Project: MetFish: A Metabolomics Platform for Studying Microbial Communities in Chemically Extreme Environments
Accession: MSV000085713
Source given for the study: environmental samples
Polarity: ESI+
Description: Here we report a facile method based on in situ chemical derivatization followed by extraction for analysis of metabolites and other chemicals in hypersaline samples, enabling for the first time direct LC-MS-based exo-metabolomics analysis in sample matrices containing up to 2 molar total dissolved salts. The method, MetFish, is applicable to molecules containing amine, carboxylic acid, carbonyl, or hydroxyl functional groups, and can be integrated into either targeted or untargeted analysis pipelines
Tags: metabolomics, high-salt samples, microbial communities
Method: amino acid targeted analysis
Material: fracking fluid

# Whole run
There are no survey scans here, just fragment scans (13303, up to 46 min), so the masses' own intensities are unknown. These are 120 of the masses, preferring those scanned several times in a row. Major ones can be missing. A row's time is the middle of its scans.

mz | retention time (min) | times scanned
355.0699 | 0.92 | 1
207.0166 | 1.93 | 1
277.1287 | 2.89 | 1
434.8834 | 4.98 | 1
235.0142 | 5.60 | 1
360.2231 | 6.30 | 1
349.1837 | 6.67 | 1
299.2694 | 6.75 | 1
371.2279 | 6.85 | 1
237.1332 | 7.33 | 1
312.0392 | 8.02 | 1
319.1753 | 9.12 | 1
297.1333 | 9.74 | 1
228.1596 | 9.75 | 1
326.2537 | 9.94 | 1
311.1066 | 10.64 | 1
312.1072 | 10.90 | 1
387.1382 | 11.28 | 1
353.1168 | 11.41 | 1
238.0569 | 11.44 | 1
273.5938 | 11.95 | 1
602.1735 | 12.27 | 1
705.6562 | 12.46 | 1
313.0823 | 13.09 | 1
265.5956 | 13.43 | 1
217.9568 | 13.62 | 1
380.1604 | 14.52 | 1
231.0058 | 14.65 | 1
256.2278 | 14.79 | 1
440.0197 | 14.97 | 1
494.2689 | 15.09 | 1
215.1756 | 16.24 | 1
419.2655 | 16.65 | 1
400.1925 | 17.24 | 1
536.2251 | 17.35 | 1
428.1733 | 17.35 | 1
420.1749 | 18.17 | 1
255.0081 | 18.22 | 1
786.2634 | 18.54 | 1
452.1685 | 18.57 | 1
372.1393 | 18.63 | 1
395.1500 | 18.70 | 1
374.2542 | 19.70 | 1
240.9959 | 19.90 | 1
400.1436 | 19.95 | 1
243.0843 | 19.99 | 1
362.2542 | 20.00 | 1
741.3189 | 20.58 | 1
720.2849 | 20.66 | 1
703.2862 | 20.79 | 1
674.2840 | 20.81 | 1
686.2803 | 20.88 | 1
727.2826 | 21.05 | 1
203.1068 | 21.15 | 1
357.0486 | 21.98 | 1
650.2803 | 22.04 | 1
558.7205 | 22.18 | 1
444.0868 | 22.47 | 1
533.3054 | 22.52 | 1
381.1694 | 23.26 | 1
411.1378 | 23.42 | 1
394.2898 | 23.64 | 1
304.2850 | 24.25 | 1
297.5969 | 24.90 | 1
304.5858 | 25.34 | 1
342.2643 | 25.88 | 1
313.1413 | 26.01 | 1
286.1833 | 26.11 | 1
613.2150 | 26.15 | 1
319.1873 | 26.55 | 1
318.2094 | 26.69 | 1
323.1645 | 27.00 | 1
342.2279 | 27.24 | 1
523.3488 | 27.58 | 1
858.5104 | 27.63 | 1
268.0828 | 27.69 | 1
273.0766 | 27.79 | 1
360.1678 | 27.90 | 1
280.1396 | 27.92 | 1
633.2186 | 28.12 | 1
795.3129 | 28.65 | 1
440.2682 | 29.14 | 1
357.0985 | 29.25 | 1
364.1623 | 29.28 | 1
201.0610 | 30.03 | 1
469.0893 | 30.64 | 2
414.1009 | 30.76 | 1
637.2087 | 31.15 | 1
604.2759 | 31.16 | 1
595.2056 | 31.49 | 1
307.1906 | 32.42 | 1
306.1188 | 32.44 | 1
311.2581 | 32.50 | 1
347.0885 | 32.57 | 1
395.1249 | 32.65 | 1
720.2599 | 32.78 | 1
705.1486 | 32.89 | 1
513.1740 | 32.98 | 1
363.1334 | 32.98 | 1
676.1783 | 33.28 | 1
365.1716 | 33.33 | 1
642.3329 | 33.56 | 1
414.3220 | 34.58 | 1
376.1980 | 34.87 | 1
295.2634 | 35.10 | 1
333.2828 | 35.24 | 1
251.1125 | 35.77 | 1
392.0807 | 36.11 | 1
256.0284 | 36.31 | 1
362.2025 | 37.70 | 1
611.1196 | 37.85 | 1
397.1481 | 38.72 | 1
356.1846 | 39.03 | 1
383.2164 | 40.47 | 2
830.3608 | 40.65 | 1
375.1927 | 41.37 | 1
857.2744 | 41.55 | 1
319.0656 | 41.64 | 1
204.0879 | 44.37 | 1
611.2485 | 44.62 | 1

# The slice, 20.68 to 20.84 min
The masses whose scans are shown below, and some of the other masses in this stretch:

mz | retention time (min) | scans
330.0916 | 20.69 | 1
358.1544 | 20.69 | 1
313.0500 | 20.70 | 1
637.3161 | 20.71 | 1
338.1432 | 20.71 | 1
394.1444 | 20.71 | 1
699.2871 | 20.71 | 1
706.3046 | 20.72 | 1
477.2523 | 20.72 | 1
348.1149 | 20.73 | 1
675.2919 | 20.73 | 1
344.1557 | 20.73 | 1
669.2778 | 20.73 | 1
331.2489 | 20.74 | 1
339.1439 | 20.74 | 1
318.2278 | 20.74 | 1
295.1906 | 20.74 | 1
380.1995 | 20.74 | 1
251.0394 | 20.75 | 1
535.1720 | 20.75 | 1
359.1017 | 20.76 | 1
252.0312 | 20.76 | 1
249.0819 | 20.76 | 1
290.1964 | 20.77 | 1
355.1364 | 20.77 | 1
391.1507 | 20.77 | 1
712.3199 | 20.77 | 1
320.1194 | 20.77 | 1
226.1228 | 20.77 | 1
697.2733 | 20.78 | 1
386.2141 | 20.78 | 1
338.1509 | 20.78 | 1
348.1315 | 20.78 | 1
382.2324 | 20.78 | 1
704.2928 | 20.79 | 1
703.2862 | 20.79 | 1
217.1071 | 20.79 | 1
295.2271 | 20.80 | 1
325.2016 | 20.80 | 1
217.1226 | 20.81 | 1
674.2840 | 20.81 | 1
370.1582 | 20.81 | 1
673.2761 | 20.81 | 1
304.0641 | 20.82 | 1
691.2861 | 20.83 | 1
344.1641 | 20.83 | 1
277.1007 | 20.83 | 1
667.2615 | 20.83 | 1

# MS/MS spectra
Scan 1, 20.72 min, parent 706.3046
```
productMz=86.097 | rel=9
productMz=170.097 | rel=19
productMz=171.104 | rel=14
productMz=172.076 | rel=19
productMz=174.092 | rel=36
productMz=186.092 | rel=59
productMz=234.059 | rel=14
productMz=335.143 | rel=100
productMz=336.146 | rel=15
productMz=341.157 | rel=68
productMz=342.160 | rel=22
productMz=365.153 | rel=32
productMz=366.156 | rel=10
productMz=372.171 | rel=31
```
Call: Fragments with one fitting formula: 86.097 C5H12N+.

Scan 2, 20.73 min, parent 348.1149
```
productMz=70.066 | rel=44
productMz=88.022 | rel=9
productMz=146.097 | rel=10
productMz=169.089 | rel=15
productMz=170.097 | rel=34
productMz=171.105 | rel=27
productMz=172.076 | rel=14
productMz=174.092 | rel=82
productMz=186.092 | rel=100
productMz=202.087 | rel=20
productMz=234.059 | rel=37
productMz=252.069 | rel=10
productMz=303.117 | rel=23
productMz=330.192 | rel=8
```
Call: Fragments with one fitting formula: 146.097 C10H12N+, 70.066 C4H8N+.

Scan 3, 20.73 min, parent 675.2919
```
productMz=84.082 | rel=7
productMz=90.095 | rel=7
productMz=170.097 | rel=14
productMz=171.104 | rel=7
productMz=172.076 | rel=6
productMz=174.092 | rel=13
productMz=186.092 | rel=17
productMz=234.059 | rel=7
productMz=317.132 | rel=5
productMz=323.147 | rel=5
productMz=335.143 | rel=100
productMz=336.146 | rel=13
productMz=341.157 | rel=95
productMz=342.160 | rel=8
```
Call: Fragments with one fitting formula: 84.082 C5H10N+.

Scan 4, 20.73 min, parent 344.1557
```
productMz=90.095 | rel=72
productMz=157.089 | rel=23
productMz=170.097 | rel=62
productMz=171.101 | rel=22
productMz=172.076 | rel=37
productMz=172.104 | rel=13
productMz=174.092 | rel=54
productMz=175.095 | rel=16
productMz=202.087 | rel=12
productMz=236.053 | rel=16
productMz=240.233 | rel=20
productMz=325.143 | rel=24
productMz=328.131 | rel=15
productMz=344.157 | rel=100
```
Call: No annotation.

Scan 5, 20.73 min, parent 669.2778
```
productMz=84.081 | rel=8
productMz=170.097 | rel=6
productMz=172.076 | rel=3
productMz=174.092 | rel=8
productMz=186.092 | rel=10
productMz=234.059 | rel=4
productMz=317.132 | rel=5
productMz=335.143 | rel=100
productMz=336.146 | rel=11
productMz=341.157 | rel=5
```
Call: Tentative composition C34H45N4O6S2+. This ion alone may not settle the call.
Fragment ions: 84.081 C5H10N+; 186.092 C12H12NO+; 335.143 C17H23N2O3S+

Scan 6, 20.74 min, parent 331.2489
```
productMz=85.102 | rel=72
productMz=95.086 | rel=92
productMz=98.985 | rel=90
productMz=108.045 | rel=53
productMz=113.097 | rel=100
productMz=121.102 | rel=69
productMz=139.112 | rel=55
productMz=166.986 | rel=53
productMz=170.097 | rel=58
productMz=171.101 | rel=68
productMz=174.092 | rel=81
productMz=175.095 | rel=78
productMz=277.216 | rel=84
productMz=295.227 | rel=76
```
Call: C18H35O5+; most likely C18H34O5 as [M+H]+. No structure assigned.
Fragment ions: 85.102 C6H13+; 95.086 C7H11+; 113.097 C7H13O+; 121.102 C9H13+; 139.112 C9H15O+; 295.227 C18H31O3+ loss of 2 H2O

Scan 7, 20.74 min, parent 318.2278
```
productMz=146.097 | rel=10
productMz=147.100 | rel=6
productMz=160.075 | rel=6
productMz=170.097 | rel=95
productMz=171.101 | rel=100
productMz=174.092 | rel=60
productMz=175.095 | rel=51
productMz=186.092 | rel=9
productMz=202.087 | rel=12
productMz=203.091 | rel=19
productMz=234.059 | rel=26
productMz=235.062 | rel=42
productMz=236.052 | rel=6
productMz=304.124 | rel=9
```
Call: Unknown.

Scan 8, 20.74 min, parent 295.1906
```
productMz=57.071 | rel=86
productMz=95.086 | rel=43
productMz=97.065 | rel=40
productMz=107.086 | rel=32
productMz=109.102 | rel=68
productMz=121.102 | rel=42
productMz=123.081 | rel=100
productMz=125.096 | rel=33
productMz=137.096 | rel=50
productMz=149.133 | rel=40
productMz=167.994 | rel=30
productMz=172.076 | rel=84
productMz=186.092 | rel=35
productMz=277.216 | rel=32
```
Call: C17H27O4+; most likely C17H26O4 as [M+H]+. No structure assigned.
Fragment ions: 57.071 C4H9+; 95.086 C7H11+; 97.065 C6H9O+; 107.086 C8H11+; 109.102 C8H13+; 121.102 C9H13+; 123.081 C8H11O+; 125.096 C8H13O+; 137.096 C9H13O+; 149.133 C11H17+

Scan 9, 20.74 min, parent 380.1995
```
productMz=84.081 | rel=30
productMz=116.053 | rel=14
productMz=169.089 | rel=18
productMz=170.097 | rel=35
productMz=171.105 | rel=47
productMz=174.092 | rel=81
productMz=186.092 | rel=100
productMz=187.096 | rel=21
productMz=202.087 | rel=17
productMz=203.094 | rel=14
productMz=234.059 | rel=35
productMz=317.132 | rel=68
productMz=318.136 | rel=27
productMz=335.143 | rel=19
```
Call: Neutral losses: C2H7N to 335.143. Fragments with one fitting formula: 84.081 C5H10N+.

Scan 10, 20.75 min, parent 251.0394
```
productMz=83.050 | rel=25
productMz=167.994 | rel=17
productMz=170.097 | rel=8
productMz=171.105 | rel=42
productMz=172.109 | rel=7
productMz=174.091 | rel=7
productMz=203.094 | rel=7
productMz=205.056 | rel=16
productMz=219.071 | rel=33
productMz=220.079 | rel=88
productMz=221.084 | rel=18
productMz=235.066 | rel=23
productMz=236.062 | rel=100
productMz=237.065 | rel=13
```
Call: Fragments with one fitting formula: 83.050 C5H7O+.

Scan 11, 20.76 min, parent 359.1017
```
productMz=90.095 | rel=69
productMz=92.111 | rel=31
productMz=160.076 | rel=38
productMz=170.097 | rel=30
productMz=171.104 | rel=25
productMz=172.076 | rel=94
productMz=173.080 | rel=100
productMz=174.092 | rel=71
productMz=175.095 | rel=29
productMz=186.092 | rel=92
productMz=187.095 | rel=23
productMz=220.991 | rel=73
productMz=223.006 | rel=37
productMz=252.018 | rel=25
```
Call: Unassigned.

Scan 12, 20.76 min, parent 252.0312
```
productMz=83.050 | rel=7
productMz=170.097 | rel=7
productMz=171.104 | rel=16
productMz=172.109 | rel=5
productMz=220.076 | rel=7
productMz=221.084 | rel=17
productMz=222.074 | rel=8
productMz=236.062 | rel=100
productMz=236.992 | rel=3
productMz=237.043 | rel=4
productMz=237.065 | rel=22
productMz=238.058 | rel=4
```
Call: Unknown.

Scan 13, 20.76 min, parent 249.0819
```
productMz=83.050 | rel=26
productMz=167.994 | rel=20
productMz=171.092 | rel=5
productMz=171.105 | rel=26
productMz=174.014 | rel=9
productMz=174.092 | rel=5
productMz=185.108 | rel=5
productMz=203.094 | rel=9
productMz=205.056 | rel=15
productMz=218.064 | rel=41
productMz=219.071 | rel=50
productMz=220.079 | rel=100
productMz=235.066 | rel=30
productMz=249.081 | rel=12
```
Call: Neutral losses: CH2O to 219.071.

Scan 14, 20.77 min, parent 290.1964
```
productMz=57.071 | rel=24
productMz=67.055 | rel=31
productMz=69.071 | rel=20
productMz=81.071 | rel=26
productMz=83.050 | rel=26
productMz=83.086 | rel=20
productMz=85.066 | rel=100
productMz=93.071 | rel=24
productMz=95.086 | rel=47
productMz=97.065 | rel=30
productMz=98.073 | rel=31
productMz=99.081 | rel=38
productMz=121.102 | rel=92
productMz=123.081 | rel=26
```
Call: C14H28NO5+; most likely C14H24O5 as [M+NH4]+. No structure assigned.
Fragment ions: 57.071 C4H9+; 67.055 C5H7+; 69.071 C5H9+; 81.071 C6H9+; 83.050 C5H7O+; 83.086 C6H11+; 85.066 C5H9O+; 93.071 C7H9+; 95.086 C7H11+; 97.065 C6H9O+; 99.081 C6H11O+; 121.102 C9H13+; 123.081 C8H11O+

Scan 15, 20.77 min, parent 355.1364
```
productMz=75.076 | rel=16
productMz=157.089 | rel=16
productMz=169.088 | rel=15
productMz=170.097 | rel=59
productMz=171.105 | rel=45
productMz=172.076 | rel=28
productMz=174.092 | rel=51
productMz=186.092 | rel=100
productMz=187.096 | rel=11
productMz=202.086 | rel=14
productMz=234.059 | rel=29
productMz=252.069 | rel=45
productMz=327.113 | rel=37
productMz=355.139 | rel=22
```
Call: No confident match or formula.

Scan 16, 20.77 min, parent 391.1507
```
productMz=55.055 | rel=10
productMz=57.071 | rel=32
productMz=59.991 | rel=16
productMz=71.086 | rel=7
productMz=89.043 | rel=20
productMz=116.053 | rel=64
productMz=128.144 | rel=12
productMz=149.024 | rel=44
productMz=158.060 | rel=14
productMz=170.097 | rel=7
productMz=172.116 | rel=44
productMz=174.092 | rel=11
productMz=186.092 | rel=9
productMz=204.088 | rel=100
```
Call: Fragments with one fitting formula: 128.144 C8H18N+, 71.086 C5H11+, 57.071 C4H9+, 55.055 C4H7+.

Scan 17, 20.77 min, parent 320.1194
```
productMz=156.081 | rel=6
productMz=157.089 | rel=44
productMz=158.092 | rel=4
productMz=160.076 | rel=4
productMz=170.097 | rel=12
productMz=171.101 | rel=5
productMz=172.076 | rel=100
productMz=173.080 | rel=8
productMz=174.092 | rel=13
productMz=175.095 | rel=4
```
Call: Fragments with one fitting formula: 156.081 C11H10N+.

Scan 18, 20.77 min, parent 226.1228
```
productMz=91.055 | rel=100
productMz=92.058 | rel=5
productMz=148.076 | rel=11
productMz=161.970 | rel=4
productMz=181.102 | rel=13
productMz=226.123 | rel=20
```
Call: C15H16NO+; most likely C15H15NO as [M+H]+. No structure assigned. Class: Benzene and substituted derivatives.
Structure candidates for C15H15NO [M+H]+, most likely first: N-Benzyl-2-phenylacetamide, O=C(Cc1ccccc1)NCc1ccccc1 (23%); N,N-dibenzylformamide, O=CN(Cc1ccccc1)Cc1ccccc1 (6%); other (71%)
Fragment ions: 91.055 C7H7+; 148.076 C9H10NO+ loss of C6H6; 181.102 C14H13+ loss of CH3NO; 226.123 precursor

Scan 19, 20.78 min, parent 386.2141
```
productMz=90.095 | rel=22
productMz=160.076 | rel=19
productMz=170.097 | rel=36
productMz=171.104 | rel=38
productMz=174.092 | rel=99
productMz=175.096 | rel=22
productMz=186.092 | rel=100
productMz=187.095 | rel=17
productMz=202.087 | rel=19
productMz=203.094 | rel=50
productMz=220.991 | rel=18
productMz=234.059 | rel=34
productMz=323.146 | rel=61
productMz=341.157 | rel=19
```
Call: Neutral losses: C2H7N to 341.157.

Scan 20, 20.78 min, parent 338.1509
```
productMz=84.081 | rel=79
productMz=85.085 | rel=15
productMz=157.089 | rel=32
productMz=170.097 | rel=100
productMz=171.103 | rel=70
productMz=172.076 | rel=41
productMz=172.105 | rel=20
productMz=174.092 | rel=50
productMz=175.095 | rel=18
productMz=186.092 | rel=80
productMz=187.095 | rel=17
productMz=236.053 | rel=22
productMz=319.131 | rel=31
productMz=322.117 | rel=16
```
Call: Fragments with one fitting formula: 84.081 C5H10N+. Formula candidates: C19H20N3O3+ 0.36.

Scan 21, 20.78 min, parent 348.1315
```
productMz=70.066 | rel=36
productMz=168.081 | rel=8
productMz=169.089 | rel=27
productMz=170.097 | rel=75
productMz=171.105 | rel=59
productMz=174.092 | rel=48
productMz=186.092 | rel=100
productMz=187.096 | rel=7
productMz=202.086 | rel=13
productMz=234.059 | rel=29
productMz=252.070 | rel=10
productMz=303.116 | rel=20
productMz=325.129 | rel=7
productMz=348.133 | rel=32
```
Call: Fragments with one fitting formula: 70.066 C4H8N+.

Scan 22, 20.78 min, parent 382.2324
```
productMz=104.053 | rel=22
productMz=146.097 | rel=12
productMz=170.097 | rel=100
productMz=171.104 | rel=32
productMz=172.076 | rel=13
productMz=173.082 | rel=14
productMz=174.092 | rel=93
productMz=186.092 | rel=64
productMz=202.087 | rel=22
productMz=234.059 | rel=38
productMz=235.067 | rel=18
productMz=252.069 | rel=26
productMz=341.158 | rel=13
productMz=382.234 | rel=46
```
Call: Fragments with one fitting formula: 146.097 C10H12N+.

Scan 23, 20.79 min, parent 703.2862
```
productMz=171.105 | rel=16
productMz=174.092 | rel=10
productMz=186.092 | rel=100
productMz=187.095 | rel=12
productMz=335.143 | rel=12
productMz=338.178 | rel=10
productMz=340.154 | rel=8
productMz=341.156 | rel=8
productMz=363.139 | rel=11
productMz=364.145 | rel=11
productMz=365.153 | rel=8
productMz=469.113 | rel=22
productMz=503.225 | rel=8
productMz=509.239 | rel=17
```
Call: Formula candidates: C36H42F3N2O9+ 0.81. The first would be C36H41F3N2O9 as [M+H]+.

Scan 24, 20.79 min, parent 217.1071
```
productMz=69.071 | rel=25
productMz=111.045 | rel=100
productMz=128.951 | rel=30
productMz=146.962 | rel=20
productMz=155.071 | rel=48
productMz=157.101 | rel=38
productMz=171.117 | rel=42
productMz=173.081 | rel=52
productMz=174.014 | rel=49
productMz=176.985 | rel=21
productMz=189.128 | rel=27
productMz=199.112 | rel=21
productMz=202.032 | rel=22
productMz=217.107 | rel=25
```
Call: Tentative composition C10H17O5+.

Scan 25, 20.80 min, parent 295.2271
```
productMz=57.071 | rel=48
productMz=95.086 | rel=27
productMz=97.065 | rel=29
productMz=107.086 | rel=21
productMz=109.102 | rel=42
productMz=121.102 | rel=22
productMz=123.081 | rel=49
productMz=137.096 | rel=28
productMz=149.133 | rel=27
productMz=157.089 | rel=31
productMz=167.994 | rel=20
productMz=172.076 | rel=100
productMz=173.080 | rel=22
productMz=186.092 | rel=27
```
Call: Composition C18H31O3+; not identified further.
Fragment ions: 57.071 C4H9+; 95.086 C7H11+; 97.065 C6H9O+; 107.086 C8H11+; 109.102 C8H13+; 121.102 C9H13+; 123.081 C8H11O+; 137.096 C9H13O+; 149.133 C11H17+

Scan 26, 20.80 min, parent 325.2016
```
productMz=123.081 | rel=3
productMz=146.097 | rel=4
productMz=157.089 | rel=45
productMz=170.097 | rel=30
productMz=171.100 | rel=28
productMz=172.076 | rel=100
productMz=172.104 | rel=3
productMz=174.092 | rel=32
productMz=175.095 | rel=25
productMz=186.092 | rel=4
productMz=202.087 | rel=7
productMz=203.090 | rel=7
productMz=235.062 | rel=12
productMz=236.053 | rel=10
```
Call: Tentative composition C18H29O5+. The call may need more than this one scan. Much of the strong signal is not assigned to this ion.

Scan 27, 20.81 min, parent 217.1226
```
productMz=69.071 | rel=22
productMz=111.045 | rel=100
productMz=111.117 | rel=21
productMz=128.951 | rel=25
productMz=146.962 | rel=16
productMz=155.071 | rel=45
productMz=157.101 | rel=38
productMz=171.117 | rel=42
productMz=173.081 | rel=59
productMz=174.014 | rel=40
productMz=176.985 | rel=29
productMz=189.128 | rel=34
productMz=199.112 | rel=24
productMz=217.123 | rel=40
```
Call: Tentative composition C14H17O2+. The call may need more than this one scan.
Fragment ions: 69.071 C5H9+; 111.045 C6H7O2+; 157.101 C12H13+ loss of C2H4O2; 171.117 C13H15+ loss of CH2O2; 189.128 C13H17O+ loss of CO; 199.112 C14H15O+ loss of H2O; 217.123 precursor

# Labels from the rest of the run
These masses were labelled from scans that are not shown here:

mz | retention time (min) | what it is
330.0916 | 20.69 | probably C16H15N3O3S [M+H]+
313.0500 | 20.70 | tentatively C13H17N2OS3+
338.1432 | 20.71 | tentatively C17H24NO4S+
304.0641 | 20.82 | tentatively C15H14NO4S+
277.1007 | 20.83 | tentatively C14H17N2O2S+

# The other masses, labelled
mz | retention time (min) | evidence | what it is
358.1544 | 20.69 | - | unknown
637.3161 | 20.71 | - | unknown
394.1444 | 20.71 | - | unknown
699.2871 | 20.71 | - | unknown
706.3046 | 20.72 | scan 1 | unknown
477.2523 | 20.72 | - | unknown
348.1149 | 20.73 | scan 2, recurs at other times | unknown (perhaps background, or a peak's tail)
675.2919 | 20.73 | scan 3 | unknown
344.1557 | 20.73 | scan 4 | unknown
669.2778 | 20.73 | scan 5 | tentatively C34H45N4O6S2+
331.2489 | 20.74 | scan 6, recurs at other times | probably C18H34O5 [M+H]+ (perhaps background, or a peak's tail)
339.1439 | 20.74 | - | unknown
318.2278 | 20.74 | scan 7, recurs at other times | unknown (perhaps background, or a peak's tail)
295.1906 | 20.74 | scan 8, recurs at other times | probably C17H26O4 [M+H]+ (perhaps background, or a peak's tail)
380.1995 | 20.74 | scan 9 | unknown
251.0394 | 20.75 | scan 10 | unknown
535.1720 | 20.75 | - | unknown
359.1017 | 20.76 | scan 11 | unknown
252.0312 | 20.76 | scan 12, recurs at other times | unknown (perhaps background, or a peak's tail)
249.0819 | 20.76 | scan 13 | unknown
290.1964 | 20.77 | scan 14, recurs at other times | probably C14H24O5 [M+NH4]+ (perhaps background, or a peak's tail)
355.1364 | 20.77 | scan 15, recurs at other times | unknown (perhaps background, or a peak's tail)
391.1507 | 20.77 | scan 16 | unknown
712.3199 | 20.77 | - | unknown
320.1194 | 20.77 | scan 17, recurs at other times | unknown (perhaps background, or a peak's tail)
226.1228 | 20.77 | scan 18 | probably C15H15NO [M+H]+
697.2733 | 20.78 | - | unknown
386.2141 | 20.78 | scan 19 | unknown
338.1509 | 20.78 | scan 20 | unknown
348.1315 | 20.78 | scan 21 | unknown
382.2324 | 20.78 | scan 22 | unknown
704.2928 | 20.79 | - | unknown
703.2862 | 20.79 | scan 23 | unknown
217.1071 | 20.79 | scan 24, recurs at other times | tentatively C10H17O5+ (perhaps background, or a peak's tail)
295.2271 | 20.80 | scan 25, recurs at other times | C18H31O3+ (perhaps background, or a peak's tail)
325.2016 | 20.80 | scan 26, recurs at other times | tentatively C18H29O5+ (the spectrum may be mixed) (perhaps background, or a peak's tail)
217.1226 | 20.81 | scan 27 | tentatively C14H17O2+
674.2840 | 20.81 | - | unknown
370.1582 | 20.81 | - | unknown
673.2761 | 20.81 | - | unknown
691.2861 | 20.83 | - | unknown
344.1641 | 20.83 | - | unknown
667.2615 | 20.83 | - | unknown